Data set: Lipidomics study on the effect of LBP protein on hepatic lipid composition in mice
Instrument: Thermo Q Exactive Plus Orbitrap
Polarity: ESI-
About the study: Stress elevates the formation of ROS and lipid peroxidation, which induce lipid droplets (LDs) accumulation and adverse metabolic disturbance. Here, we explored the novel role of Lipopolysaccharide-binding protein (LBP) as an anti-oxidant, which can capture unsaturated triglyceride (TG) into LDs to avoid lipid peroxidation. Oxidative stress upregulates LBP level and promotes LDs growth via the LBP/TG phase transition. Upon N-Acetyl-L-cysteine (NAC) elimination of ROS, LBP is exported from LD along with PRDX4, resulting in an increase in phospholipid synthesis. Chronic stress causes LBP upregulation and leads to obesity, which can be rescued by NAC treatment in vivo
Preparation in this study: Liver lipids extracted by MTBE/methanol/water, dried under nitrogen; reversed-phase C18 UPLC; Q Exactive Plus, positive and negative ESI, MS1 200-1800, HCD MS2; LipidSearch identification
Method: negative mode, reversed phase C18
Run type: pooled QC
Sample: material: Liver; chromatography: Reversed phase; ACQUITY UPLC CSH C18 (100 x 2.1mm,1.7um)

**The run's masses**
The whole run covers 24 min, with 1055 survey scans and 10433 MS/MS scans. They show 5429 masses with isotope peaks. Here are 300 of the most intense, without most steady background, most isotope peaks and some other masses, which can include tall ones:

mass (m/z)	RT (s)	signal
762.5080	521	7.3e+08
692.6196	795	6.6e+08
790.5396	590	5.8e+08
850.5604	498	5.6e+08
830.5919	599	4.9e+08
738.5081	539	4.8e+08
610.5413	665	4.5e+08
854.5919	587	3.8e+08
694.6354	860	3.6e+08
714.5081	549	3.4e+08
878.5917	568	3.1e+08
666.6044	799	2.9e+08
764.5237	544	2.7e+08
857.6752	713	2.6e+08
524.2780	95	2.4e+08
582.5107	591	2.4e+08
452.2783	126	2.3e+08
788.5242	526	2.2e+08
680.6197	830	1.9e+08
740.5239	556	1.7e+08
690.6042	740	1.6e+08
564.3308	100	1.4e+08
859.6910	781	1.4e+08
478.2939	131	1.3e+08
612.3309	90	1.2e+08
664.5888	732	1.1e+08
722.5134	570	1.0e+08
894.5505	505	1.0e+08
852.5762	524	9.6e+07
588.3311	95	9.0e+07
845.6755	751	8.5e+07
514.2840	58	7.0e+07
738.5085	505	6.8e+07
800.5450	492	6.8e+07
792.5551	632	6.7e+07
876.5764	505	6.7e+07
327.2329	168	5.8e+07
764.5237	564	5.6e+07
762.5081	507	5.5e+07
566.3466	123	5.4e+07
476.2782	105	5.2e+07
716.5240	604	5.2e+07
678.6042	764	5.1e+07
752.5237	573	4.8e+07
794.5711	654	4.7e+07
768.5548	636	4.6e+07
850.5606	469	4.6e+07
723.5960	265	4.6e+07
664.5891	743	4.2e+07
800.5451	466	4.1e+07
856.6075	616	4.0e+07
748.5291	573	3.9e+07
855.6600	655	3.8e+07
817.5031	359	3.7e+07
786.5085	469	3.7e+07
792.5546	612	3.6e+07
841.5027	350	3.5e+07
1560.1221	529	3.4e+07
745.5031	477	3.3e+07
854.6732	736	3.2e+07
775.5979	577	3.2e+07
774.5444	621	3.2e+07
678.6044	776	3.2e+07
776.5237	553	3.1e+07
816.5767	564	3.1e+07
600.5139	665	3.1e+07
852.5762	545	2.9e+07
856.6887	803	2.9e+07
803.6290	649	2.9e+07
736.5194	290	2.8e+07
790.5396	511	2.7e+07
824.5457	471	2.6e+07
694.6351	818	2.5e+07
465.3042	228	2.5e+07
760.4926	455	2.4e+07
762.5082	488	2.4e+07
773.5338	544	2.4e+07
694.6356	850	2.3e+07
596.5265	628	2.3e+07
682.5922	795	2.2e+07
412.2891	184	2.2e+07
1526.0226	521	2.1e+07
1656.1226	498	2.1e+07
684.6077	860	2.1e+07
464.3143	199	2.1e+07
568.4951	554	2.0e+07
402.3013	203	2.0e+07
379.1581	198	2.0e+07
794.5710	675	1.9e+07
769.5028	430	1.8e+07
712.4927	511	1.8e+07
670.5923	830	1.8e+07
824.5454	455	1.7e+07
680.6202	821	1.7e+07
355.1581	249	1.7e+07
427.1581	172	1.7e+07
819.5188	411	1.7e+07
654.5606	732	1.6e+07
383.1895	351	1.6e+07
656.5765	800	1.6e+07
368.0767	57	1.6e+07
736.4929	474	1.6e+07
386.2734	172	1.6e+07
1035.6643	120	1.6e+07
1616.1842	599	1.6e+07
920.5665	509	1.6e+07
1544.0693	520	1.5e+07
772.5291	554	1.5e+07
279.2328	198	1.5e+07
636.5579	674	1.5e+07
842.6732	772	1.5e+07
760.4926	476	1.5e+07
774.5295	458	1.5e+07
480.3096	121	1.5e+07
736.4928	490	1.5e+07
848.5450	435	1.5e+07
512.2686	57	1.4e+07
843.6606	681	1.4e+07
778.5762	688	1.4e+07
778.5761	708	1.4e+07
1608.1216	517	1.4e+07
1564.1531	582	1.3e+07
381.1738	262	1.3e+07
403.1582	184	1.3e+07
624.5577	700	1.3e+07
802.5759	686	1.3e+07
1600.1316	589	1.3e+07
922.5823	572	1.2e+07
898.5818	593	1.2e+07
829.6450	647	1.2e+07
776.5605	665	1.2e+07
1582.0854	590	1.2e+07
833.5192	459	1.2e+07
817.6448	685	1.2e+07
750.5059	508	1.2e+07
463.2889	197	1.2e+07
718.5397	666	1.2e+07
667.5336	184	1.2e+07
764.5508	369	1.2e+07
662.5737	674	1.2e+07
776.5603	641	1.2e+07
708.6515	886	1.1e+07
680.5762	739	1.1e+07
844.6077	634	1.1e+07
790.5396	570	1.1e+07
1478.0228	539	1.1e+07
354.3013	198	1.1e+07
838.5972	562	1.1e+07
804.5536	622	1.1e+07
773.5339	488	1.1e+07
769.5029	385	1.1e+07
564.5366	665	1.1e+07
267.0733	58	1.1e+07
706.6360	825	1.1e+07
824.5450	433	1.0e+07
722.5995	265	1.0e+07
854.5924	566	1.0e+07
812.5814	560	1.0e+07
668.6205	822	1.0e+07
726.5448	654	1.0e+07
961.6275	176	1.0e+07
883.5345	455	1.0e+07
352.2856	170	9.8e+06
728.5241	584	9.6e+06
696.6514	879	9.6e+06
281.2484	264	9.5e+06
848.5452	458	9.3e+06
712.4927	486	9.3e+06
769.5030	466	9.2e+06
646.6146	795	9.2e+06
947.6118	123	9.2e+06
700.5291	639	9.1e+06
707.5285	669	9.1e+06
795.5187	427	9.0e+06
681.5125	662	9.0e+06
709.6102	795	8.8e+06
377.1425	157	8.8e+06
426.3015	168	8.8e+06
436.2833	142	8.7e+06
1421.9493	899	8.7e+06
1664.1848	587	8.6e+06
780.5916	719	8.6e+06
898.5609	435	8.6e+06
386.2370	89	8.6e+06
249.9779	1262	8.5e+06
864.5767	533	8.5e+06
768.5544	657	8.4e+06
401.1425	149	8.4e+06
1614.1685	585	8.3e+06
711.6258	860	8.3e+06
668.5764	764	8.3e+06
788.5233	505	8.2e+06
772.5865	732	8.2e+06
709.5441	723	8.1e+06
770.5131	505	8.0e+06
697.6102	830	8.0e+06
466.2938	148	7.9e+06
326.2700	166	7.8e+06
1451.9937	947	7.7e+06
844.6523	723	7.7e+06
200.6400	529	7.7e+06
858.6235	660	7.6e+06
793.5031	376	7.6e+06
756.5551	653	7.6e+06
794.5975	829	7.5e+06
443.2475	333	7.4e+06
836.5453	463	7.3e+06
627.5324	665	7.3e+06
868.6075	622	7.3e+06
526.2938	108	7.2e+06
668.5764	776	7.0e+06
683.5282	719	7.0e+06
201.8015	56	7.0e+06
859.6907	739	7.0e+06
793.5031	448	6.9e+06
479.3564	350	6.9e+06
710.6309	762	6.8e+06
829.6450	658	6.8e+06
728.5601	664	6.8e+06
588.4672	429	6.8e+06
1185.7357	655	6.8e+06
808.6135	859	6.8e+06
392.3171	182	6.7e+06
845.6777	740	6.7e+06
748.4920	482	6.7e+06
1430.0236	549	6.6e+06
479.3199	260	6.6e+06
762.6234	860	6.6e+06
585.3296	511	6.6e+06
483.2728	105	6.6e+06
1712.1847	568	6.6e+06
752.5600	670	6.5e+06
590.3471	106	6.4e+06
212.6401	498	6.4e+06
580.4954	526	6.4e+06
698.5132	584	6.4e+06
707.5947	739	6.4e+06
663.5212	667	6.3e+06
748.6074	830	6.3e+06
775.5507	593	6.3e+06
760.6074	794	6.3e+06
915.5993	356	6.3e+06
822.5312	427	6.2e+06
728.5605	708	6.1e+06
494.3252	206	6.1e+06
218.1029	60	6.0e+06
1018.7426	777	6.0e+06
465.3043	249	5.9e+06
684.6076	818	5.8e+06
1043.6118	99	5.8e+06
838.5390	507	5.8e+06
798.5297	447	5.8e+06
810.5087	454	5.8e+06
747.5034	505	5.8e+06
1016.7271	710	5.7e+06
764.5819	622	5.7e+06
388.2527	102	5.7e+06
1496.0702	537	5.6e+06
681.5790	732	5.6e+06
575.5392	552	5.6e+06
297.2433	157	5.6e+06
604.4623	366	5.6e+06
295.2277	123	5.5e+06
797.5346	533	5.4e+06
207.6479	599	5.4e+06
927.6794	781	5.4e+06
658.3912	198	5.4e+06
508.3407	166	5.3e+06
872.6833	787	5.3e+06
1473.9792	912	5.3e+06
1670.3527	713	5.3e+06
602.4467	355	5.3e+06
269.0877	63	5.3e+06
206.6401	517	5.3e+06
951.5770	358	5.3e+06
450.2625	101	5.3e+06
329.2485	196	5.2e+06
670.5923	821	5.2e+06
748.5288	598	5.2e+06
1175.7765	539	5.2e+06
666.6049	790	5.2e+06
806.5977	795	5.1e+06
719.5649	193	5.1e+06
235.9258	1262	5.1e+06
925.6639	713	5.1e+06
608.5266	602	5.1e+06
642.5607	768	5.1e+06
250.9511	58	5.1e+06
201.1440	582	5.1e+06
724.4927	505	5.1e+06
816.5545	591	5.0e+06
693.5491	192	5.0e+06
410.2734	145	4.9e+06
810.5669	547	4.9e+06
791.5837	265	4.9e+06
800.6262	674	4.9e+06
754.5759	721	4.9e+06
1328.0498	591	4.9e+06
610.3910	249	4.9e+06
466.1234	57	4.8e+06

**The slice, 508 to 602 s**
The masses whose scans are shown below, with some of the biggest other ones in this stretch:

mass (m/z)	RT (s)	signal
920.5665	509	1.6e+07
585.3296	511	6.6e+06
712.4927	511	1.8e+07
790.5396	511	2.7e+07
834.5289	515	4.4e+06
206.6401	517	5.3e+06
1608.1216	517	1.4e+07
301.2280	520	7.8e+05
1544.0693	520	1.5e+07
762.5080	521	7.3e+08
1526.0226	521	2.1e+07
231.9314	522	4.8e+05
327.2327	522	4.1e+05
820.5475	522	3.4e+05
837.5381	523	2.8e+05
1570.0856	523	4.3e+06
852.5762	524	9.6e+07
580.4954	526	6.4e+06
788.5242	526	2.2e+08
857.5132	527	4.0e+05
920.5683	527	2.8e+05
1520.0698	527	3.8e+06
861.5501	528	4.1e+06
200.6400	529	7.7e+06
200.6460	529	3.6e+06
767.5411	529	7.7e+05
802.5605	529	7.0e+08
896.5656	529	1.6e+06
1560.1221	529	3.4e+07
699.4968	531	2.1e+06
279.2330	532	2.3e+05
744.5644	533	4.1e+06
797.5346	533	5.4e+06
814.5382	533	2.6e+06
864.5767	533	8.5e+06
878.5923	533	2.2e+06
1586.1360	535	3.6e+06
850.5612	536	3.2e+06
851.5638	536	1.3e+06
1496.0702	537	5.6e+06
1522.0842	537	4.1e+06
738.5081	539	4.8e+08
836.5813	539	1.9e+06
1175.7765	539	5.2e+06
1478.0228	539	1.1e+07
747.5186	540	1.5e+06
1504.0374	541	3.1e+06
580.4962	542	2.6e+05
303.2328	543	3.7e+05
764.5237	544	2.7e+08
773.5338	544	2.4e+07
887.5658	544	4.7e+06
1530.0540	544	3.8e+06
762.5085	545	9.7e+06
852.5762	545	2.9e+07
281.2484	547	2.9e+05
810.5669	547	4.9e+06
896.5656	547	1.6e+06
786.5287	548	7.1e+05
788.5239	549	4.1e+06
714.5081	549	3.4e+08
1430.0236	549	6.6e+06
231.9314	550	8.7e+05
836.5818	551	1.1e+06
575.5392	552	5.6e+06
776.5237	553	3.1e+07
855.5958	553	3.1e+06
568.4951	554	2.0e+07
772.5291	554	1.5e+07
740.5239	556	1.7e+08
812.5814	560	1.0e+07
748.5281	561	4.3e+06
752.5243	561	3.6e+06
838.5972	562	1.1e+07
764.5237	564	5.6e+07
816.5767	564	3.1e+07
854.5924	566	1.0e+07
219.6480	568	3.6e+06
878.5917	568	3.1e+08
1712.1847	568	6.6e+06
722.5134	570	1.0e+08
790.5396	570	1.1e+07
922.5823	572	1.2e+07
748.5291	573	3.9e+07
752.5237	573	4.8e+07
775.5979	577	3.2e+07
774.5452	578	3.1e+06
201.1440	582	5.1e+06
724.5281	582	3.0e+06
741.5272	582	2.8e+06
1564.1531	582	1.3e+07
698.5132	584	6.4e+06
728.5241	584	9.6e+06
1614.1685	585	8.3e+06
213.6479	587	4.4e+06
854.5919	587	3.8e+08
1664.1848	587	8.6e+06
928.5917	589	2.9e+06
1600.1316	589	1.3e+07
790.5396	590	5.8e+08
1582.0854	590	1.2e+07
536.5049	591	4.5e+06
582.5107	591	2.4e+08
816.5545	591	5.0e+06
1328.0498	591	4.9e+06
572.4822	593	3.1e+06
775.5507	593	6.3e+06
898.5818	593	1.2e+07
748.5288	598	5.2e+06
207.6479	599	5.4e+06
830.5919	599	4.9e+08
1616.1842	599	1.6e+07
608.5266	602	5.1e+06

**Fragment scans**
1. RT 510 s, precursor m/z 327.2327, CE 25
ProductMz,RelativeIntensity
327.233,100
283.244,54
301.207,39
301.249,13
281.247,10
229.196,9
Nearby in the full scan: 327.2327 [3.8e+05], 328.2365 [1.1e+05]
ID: The ion is C22H31O2-. This scan alone may not settle the call.

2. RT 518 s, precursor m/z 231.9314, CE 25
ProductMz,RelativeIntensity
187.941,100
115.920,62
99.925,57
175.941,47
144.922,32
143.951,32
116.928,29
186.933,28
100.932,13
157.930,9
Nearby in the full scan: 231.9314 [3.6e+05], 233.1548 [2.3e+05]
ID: Likely inorganic or metal-containing ion. Confidence 0.80.

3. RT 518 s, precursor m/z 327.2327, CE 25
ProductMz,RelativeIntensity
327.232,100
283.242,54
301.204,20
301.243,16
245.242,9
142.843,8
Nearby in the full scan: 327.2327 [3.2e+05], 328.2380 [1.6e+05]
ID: Tentative composition C22H31O2-. May be an in-source fragment. Confidence 0.52.
Assigned peaks:
- 283.242 C21H31- (loss of CO2)
- 327.232 C22H31O2- (precursor)

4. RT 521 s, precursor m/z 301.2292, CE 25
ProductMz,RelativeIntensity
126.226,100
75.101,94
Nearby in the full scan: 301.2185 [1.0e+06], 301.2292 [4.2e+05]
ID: Tentative composition C17H34O2P-. May be an in-source fragment. The spectrum may be mixed.

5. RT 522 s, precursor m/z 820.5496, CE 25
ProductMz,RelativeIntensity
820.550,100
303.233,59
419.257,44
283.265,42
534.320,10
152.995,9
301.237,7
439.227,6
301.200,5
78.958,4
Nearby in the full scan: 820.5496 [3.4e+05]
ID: Tentative composition C46H79NO9P-. Another ion of the same compound would help confirm this. Confidence 0.52.
Assigned peaks:
- 152.995 C3H6O5P-
- 283.265 C18H35O2-
- 303.233 C20H31O2-
- 419.257 C21H40O6P-
- 439.227 C30H31O3-
- 534.320 C26H49NO8P-
- 820.550 C46H79NO9P- (precursor)

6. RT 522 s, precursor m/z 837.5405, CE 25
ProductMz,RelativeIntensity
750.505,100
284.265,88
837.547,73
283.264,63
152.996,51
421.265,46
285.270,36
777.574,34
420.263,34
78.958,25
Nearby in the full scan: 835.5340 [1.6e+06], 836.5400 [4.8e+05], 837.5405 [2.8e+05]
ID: Tentative composition C43H80O13P-. What was isolated is the M+2 isotope of that ion. Confidence 0.53.

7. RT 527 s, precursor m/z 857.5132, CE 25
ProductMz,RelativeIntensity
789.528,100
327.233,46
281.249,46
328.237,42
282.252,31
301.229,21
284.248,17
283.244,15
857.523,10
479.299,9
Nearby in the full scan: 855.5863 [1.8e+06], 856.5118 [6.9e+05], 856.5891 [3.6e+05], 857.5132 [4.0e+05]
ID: Tentative composition C46H79ClO10P-. Another ion of the same compound would help confirm this.

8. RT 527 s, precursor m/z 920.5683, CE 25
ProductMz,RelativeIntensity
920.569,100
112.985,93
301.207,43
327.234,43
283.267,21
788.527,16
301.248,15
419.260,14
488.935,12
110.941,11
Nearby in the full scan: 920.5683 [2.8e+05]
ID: Tentative composition C50H83NO12P-. This scan alone may not settle the call.

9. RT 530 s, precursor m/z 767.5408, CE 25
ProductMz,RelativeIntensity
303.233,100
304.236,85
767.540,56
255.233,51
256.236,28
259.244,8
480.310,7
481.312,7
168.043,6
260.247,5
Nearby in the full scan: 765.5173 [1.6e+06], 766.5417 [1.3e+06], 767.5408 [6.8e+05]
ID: [M-H]- of C43H78NO8P; a weak lead is CCC=CCC=CCC=CCC=CCCCCCCC(=O)OCC(COP(=O)(O)OCCN(C)C)OC(=O)CCCCCCCCCCCCCCC or something close to it. Confidence 0.52. Likely class: Glycerophospholipids. What was isolated is the M+1 isotope of that ion.

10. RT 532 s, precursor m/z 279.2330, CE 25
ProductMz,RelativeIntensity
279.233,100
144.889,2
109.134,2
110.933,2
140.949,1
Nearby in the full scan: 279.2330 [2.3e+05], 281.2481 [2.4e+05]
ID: Tentative composition C18H31O2-. May be an in-source fragment.

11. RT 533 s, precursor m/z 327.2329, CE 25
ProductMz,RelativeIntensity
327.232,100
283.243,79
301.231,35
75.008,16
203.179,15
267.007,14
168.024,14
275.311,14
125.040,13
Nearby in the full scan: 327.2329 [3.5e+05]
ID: Tentative composition C22H31O2-. May be an in-source fragment.

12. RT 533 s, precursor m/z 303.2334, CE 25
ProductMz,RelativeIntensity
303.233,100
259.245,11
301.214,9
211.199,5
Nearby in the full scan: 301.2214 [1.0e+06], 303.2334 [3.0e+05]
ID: Tentative composition C20H31O2-. May be an in-source fragment.

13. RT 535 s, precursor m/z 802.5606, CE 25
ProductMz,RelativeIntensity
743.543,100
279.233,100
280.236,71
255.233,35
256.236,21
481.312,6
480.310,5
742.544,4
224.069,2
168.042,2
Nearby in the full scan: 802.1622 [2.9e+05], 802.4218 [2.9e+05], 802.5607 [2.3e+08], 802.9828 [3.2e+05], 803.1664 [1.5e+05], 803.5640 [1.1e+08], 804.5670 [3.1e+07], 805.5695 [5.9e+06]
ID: The ion is C43H81NO10P-.

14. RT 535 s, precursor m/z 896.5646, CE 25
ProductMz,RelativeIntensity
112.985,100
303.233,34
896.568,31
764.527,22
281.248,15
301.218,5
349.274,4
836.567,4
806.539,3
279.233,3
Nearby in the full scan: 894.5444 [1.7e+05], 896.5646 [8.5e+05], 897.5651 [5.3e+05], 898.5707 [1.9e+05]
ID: Tentative composition C48H83NO12P-. Another ion of the same compound would help confirm this.

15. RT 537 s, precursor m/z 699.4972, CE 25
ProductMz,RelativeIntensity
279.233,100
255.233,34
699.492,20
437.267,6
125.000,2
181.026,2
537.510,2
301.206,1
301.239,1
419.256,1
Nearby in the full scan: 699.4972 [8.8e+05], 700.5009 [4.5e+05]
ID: Ion C39H72O8P-, likely [M-H]- of C39H73O8P; structure open. Confidence 0.99. Likely class: Glycerophospholipids.
Assigned peaks:
- 255.233 C16H31O2-
- 279.233 C18H31O2-
- 437.267 C21H42O7P-
- 699.492 C39H72O8P- (precursor)

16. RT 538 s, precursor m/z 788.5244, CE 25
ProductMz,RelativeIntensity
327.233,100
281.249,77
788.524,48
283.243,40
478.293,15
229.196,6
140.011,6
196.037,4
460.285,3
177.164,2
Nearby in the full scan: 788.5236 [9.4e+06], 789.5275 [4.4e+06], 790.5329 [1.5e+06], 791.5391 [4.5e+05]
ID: Lipid: PE 18:1_22:6 (C45H76NO8P, [M-H]-).
Assigned peaks:
- 140.011 C2H7NO4P-
- 229.196 C17H25-
- 281.249 C18H33O2-
- 283.243 C21H31-
- 327.233 C22H31O2-
- 478.293 C23H45NO7P-
- 788.524 C45H75NO8P- (precursor)

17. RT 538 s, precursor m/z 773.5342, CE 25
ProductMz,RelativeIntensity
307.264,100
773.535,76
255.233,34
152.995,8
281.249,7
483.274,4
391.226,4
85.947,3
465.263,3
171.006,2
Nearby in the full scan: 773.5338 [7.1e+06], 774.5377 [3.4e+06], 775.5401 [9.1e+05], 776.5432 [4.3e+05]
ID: The fragments point to phosphatidylglycerol (or its isomer BMP): PG 16:0_20:2, C42H79O10P, [M-H]-.
Assigned peaks:
- 152.995 C3H6O5P-
- 255.233 C16H31O2-
- 281.249 C18H33O2-
- 307.264 C20H35O2-
- 483.274 C22H44O9P-
- 773.535 C42H78O10P- (precursor)

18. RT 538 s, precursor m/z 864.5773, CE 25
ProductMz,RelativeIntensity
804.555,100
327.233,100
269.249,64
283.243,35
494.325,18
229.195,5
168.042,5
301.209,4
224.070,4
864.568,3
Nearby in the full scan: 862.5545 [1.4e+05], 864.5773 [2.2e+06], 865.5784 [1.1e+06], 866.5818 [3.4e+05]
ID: phosphatidylcholine; PC 17:0_22:6; C47H82NO8P; [M+HCOO]-.
Assigned peaks:
- 224.070 C7H15NO5P-
- 229.195 C17H25-
- 269.249 C17H33O2-
- 283.243 C21H31-
- 327.233 C22H31O2-
- 494.325 C24H49NO7P-
- 804.555 C46H79NO8P- (loss of C2H4O2)
- 864.568 C48H83NO10P- (precursor)

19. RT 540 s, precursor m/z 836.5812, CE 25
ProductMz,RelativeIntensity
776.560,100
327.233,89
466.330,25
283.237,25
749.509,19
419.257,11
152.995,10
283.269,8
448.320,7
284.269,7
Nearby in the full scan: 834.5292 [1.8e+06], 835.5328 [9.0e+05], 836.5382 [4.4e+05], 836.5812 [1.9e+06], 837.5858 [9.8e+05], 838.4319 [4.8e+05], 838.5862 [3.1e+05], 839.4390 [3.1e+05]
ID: Tentatively the lipid PC O-38:6 (C46H82NO7P, [M+HCOO]-). Confidence 0.68.
Assigned peaks:
- 152.995 C3H6O5P-
- 327.233 C22H31O2-
- 419.257 C21H40O6P-
- 448.320 C23H47NO5P-
- 466.330 C23H49NO6P-
- 776.560 C45H79NO7P- (loss of C2H4O2)

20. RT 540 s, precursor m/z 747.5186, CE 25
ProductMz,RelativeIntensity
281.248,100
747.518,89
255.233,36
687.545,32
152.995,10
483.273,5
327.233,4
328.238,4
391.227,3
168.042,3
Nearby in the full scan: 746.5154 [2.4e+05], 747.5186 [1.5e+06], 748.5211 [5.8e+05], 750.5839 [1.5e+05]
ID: phosphatidylglycerol (or its isomer BMP); PG 16:0_18:1; C40H77O10P; [M-H]-.
Assigned peaks:
- 152.995 C3H6O5P-
- 255.233 C16H31O2-
- 281.248 C18H33O2-
- 483.273 C22H44O9P-
- 747.518 C40H76O10P- (precursor)

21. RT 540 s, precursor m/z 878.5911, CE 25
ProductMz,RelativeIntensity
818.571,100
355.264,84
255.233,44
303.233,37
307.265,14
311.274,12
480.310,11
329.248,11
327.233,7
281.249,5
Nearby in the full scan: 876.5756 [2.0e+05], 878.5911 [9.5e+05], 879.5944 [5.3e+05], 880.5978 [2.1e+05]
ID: Level 3: PC 16:0_24:6 | C48H84NO8P | [M+HCOO]-.
Assigned peaks:
- 255.233 C16H31O2-
- 281.249 C18H33O2-
- 303.233 C20H31O2-
- 307.265 C20H35O2-
- 311.274 C23H35-
- 327.233 C22H31O2-
- 329.248 C22H33O2-
- 355.264 C24H35O2-
- 818.571 C47H81NO8P- (loss of C2H4O2)

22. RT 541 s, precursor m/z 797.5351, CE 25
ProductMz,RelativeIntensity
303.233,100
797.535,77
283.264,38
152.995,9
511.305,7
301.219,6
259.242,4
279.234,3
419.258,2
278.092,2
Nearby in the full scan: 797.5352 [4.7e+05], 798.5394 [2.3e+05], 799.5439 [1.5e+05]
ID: phosphatidylglycerol (or its isomer BMP); PG 18:0_20:4; C44H79O10P; [M-H]-.
Assigned peaks:
- 152.995 C3H6O5P-
- 259.242 C19H31-
- 283.264 C18H35O2-
- 303.233 C20H31O2-
- 797.535 C44H78O10P- (precursor)

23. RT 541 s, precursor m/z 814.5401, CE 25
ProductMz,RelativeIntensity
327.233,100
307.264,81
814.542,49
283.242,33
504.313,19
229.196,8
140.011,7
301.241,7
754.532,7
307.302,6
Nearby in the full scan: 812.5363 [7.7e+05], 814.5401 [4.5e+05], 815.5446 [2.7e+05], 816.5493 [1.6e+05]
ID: [M-H]- of PE 20:2_22:6, C47H78NO8P (rule-based lipid annotation).
Assigned peaks:
- 140.011 C2H7NO4P-
- 229.196 C17H25-
- 283.242 C21H31-
- 307.264 C20H35O2-
- 327.233 C22H31O2-
- 504.313 C32H42NO4-
- 814.542 C47H77NO8P- (precursor)

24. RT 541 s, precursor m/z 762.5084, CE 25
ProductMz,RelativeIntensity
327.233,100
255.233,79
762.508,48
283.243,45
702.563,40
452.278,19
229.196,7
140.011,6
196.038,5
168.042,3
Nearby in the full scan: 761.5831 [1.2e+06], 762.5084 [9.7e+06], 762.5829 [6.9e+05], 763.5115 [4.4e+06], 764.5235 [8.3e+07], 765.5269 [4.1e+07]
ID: Fragments are those of a phosphatidylethanolamine. Mass fits PE 16:0_22:6, C43H74NO8P, as [M-H]-.
Assigned peaks:
- 140.011 C2H7NO4P-
- 196.038 C5H11NO5P-
- 229.196 C17H25-
- 255.233 C16H31O2-
- 283.243 C21H31-
- 327.233 C22H31O2-
- 452.278 C21H43NO7P-
- 762.508 C43H73NO8P- (precursor)

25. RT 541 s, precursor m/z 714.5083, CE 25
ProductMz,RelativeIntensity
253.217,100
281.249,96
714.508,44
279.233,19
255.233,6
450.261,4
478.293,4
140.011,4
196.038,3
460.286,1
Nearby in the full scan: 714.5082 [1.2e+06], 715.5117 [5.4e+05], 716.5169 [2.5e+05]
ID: Level 3: PE 16:1_18:1 | C39H74NO8P | [M-H]-.
Assigned peaks:
- 253.217 C16H29O2-
- 255.233 C16H31O2-
- 279.233 C18H31O2-
- 281.249 C18H33O2-
- 450.261 C21H41NO7P-
- 714.508 C39H73NO8P- (precursor)

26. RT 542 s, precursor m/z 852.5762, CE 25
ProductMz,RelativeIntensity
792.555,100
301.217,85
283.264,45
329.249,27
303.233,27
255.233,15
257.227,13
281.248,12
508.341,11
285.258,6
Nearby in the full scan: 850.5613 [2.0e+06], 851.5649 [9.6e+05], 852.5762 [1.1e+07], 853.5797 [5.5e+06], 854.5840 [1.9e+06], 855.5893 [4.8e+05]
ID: [M+HCOO]- of PC 18:0_20:5, C46H82NO8P (rule-based lipid annotation).
Assigned peaks:
- 255.233 C16H31O2-
- 257.227 C19H29-
- 281.248 C18H33O2-
- 283.264 C18H35O2-
- 285.258 C21H33-
- 301.217 C20H29O2-
- 303.233 C20H31O2-
- 329.249 C22H33O2-
- 508.341 C25H51NO7P-
- 792.555 C45H79NO8P- (loss of C2H4O2)

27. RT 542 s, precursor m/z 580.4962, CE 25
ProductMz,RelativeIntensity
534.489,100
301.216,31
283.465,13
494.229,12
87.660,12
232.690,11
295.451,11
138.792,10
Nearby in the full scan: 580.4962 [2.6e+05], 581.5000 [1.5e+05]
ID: Tentative composition C35H66NO5-. This scan alone may not settle the call. Confidence 0.88.
Assigned peaks:
- 301.216 C20H29O2-
- 534.489 C34H64NO3- (loss of CH2O2)

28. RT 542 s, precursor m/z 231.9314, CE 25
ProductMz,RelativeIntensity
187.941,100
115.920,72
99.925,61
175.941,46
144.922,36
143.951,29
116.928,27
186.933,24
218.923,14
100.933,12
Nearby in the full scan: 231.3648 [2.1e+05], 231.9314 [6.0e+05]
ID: Likely inorganic or metal-containing ion. Confidence 0.80.

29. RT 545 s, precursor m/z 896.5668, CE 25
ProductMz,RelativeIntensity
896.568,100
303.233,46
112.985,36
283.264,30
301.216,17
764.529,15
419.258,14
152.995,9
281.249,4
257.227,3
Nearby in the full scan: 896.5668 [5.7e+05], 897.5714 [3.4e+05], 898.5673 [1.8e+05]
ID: The ion is C48H83NO12P-. Another ion of the same compound would help confirm this. Confidence 0.91.
Assigned peaks:
- 152.995 C3H6O5P-
- 257.227 C19H29-
- 281.249 C18H33O2-
- 283.264 C18H35O2-
- 303.233 C20H31O2-
- 419.258 C28H35O3-
- 896.568 C48H83NO12P- (precursor)

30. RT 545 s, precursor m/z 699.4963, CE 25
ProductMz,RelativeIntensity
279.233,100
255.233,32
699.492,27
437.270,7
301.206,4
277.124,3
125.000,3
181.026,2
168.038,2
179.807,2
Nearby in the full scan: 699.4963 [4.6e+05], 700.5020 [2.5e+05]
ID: The ion is C39H72O8P-. Confidence 1.00. Likely class: Glycerophospholipids.
Assigned peaks:
- 255.233 C16H31O2-
- 279.233 C18H31O2-
- 699.492 C39H72O8P- (precursor)

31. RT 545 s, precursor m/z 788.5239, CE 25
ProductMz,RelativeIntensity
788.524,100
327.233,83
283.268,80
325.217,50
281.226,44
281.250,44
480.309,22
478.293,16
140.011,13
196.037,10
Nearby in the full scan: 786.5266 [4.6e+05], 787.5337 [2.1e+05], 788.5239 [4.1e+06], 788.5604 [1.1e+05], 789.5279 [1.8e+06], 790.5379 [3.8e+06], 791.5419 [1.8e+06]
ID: [M-H]- of PE 40:7, C45H76NO8P. Confidence 0.91.
Assigned peaks:
- 140.011 C2H7NO4P-
- 196.037 C5H11NO5P-
- 281.226 C14H34O3P-
- 325.217 C22H29O2-
- 327.233 C22H31O2-
- 478.293 C23H45NO7P-
- 480.309 C23H47NO7P-
- 788.524 C45H75NO8P- (precursor)

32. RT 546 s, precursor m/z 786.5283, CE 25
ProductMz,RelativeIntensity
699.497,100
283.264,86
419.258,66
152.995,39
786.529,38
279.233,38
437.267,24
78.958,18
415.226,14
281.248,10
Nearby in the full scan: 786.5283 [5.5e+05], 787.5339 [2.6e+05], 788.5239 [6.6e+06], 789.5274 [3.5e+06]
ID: phosphatidylserine; PS 18:0_18:2; C42H78NO10P; [M-H]-.
Assigned peaks:
- 152.995 C3H6O5P-
- 279.233 C18H31O2-
- 281.248 C18H33O2-
- 283.264 C18H35O2-
- 415.226 C28H31O3-
- 437.267 C21H42O7P-
- 699.497 C39H72O8P- (loss of C3H5NO2)
- 786.529 C42H77NO10P- (precursor)

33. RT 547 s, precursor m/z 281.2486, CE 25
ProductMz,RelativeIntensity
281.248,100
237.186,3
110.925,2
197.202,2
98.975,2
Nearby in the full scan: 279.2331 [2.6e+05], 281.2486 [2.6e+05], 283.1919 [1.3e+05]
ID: The ion is C18H33O2-. May be an in-source fragment.

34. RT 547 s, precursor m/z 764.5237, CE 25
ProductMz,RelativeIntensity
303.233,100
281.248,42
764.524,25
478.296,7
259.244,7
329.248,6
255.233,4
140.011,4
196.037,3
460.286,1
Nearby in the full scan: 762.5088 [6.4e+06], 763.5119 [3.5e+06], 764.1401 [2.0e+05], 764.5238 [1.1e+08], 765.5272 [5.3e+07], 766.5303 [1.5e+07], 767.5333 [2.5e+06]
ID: PE 18:1_20:4, C43H76NO8P, [M-H]-; phosphatidylethanolamine by its class-specific fragments.
Assigned peaks:
- 259.244 C19H31-
- 281.248 C18H33O2-
- 303.233 C20H31O2-
- 329.248 C22H33O2-
- 764.524 C43H75NO8P- (precursor)

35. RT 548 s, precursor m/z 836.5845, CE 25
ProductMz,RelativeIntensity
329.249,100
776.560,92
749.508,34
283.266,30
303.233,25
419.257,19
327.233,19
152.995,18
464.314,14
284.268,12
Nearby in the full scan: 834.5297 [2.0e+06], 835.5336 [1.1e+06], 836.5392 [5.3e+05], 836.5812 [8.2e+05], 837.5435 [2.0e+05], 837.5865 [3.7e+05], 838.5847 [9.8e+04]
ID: Tentatively the lipid PC O-38:6 (C46H82NO7P, [M+HCOO]-). Confidence 0.51.
Assigned peaks:
- 152.995 C3H6O5P-
- 303.233 C20H31O2-
- 327.233 C22H31O2-
- 329.249 C22H33O2-
- 419.257 C21H40O6P-
- 464.314 C23H47NO6P-
- 776.560 C45H79NO7P- (loss of C2H4O2)

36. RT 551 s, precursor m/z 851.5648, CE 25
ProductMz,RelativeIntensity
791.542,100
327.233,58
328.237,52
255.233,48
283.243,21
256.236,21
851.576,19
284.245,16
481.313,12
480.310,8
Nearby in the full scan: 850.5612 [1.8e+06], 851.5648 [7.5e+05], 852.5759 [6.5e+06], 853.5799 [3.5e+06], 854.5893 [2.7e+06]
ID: The ion is C47H81NO10P-. What was isolated is the M+1 isotope of that ion.

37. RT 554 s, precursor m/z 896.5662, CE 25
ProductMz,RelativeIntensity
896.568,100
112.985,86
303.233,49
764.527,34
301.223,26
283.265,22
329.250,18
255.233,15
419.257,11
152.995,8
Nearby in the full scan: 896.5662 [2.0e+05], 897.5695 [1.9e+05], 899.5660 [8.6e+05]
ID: Tentative composition C48H83NO12P-. Another ion of the same compound would help confirm this.

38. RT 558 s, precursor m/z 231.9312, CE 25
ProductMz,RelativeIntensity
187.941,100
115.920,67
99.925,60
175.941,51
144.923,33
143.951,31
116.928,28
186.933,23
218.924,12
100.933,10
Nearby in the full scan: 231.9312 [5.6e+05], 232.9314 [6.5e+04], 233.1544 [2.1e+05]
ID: Likely inorganic or metal-containing ion. Confidence 0.80.

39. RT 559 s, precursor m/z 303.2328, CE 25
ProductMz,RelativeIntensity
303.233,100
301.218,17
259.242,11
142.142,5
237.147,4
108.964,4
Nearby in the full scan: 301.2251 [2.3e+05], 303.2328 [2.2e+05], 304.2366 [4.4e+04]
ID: The ion is C20H31O2-. May be an in-source fragment.

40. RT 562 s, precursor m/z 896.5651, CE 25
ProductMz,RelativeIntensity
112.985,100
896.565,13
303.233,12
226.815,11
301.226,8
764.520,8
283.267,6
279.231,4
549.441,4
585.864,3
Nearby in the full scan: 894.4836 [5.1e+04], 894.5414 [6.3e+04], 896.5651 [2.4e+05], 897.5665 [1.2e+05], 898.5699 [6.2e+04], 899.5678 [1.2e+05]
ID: Tentative composition C48H83NO12P-. Another ion of the same compound would help confirm this. Much of the strong signal is not assigned to this ion.

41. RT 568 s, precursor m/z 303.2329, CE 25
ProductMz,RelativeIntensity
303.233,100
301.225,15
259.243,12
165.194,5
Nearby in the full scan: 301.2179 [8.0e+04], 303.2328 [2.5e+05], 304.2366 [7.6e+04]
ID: The ion is C20H31O2-. This scan alone may not settle the call.

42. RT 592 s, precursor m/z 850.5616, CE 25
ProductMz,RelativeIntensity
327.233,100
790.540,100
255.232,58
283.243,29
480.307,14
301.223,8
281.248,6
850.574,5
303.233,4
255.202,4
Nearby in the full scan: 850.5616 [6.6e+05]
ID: Fragments are those of a phosphatidylcholine. Mass fits PC 16:0_22:6, C46H80NO8P, as [M+HCOO]-.
Assigned peaks:
- 255.232 C16H31O2-
- 281.248 C18H33O2-
- 283.243 C21H31-
- 303.233 C20H31O2-
- 327.233 C22H31O2-
- 790.540 C45H77NO8P- (loss of C2H4O2)

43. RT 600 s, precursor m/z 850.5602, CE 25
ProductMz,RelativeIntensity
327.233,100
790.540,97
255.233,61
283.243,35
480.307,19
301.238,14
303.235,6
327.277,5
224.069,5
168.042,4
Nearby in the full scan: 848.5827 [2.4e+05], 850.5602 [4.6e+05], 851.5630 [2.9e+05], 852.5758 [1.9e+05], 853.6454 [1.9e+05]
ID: Fragments are those of a phosphatidylcholine. Mass fits PC 16:0_22:6, C46H80NO8P, as [M+HCOO]-.
Assigned peaks:
- 224.069 C7H15NO5P-
- 255.233 C16H31O2-
- 283.243 C21H31-
- 301.238 C17H33O4-
- 327.233 C22H31O2-
- 790.540 C45H77NO8P- (loss of C2H4O2)

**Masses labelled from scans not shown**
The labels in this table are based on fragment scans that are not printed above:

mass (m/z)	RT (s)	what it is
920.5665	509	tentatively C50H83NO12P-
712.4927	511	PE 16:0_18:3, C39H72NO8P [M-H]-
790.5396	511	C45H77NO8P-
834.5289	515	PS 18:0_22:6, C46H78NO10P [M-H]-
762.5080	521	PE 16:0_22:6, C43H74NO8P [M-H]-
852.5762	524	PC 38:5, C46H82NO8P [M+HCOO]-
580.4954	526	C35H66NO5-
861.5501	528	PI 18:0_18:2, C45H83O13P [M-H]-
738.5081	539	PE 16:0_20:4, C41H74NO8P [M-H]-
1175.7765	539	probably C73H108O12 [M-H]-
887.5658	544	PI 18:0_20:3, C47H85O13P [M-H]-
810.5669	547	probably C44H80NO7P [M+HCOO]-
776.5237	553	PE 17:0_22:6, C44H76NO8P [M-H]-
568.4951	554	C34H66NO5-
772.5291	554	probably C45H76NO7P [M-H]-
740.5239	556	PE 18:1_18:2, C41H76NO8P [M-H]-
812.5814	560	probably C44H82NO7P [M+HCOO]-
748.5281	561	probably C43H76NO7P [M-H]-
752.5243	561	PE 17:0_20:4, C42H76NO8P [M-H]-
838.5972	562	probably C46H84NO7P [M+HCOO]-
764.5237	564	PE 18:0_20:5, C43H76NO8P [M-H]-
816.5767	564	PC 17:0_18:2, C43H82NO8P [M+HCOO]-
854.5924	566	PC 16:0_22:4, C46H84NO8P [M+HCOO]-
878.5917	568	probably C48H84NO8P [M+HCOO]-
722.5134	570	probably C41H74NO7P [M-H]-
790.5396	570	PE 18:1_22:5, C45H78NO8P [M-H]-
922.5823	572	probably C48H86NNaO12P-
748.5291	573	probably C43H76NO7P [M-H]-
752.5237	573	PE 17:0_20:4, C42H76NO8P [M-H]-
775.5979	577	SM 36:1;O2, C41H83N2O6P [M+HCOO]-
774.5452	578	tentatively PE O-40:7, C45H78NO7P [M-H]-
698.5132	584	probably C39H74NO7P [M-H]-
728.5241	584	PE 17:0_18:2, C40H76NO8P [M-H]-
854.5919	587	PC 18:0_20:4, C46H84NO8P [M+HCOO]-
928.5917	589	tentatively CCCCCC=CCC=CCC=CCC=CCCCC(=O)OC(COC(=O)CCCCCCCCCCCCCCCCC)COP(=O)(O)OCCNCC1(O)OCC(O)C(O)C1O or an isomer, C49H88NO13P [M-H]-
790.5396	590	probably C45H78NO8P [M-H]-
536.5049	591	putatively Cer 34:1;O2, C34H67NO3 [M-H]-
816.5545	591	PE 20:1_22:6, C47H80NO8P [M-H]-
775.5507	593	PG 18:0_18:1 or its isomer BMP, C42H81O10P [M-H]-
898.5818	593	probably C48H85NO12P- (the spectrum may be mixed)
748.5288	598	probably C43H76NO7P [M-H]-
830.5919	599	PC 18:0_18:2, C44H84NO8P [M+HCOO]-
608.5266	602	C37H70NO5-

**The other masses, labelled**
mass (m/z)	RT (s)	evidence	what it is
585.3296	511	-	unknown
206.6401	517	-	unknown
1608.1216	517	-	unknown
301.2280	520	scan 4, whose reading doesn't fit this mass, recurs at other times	unknown (perhaps background, or a peak's tail)
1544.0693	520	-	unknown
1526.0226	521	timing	probably [2M-H]- of the molecule that gives 762.5080 (PE 16:0_22:6)
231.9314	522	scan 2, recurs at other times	probably an inorganic or metal-containing ion (perhaps background, or a peak's tail)
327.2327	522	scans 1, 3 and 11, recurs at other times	probably C22H31O2- (perhaps background, or a peak's tail)
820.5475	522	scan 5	tentatively C46H79NO9P-
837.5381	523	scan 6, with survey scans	probably an isotope peak of 834.5289
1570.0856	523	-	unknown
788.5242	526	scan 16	PE 18:1_22:6, C45H76NO8P [M-H]-
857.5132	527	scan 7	tentatively C46H79ClO10P-
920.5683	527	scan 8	tentatively C50H83NO12P-
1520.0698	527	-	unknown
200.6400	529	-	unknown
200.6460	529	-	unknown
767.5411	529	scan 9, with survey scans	probably an isotope peak of 766.5401
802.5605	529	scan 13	probably C43H81NO10P-
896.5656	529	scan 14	tentatively C48H83NO12P-
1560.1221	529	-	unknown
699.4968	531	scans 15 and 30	probably C39H73O8P [M-H]-
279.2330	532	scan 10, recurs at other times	tentatively C18H31O2- (perhaps background, or a peak's tail)
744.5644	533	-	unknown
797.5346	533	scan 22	PG 18:0_20:4 or its isomer BMP, C44H79O10P [M-H]-
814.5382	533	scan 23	PE 20:2_22:6, C47H78NO8P [M-H]-
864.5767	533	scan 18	PC 17:0_22:6, C47H82NO8P [M+HCOO]-
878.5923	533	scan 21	PC 16:0_24:6, C48H84NO8P [M+HCOO]-
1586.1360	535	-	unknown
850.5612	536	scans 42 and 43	PC 16:0_22:6, C46H80NO8P [M+HCOO]-
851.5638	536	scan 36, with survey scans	probably an isotope peak of 850.5612
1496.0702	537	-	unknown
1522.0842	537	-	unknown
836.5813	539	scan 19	tentatively PC O-38:6, C46H82NO7P [M+HCOO]-
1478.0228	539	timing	probably [2M-H]- of the molecule that gives 738.5081 (PE 16:0_20:4)
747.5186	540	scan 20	PG 16:0_18:1 or its isomer BMP, C40H77O10P [M-H]-
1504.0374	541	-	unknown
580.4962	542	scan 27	tentatively C35H66NO5-
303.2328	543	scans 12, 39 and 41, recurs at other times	tentatively C20H31O2- (perhaps background, or a peak's tail)
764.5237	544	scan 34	PE 18:1_20:4, C43H76NO8P [M-H]-
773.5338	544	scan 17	PG 16:0_20:2 or its isomer BMP, C42H79O10P [M-H]-
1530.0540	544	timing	probably [2M-H]- of the molecule that gives 764.5237 (PE 18:1_20:4)
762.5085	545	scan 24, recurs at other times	PE 16:0_22:6, C43H74NO8P [M-H]- (perhaps background, or a peak's tail)
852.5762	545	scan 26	PC 18:0_20:5, C46H82NO8P [M+HCOO]-
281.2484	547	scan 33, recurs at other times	probably C18H33O2- (perhaps background, or a peak's tail)
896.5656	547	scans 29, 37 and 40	probably C48H83NO12P-
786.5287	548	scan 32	PS 18:0_18:2, C42H78NO10P [M-H]-
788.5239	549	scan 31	PE 40:7, C45H76NO8P [M-H]-
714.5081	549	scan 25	PE 16:1_18:1, C39H74NO8P [M-H]-
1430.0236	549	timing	probably [2M-H]- of the molecule that gives 714.5081 (PE 16:1_18:1)
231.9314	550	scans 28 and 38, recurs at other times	probably an inorganic or metal-containing ion (perhaps background, or a peak's tail)
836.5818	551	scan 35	tentatively PC O-38:6, C46H82NO7P [M+HCOO]-
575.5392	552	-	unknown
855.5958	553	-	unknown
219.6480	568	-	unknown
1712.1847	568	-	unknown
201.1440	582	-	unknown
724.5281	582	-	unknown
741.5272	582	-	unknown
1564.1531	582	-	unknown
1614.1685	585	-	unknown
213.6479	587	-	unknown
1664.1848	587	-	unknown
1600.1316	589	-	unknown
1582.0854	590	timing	probably [2M-H]- of the molecule that gives 790.5396 (C45H78NO8P)
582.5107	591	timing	probably [M+HCOO]- of the molecule that gives 536.5049 (putatively Cer 34:1;O2)
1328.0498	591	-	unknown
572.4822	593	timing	probably [M+Cl]- of the molecule that gives 536.5049 (putatively Cer 34:1;O2)
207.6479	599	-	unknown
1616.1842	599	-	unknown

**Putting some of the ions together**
- At 521 s, 2 masses probably come from one molecule, PE 16:0_22:6 (C43H74NO8P): 762.5080 [M-H]- and 1526.0226 [2M-H]-.
- At 539 s, 2 masses probably come from one molecule, PE 16:0_20:4 (C41H74NO8P): 738.5081 [M-H]- and 1478.0228 [2M-H]-.
- At 544 s, 2 masses probably come from one molecule, PE 18:1_20:4 (C43H76NO8P): 764.5237 [M-H]- and 1530.0540 [2M-H]-.
- At 549 s, 2 masses probably come from one molecule, PE 16:1_18:1 (C39H74NO8P): 714.5081 [M-H]- and 1430.0236 [2M-H]-.
- At 590 s, 2 masses probably come from one molecule, C45H78NO8P: 790.5396 [M-H]- and 1582.0854 [2M-H]-.
- At 591 s, 3 masses probably come from one molecule, putatively Cer 34:1;O2 (C34H67NO3): 536.5049 [M-H]-, 582.5107 [M+HCOO]- and 572.4822 [M+Cl]-.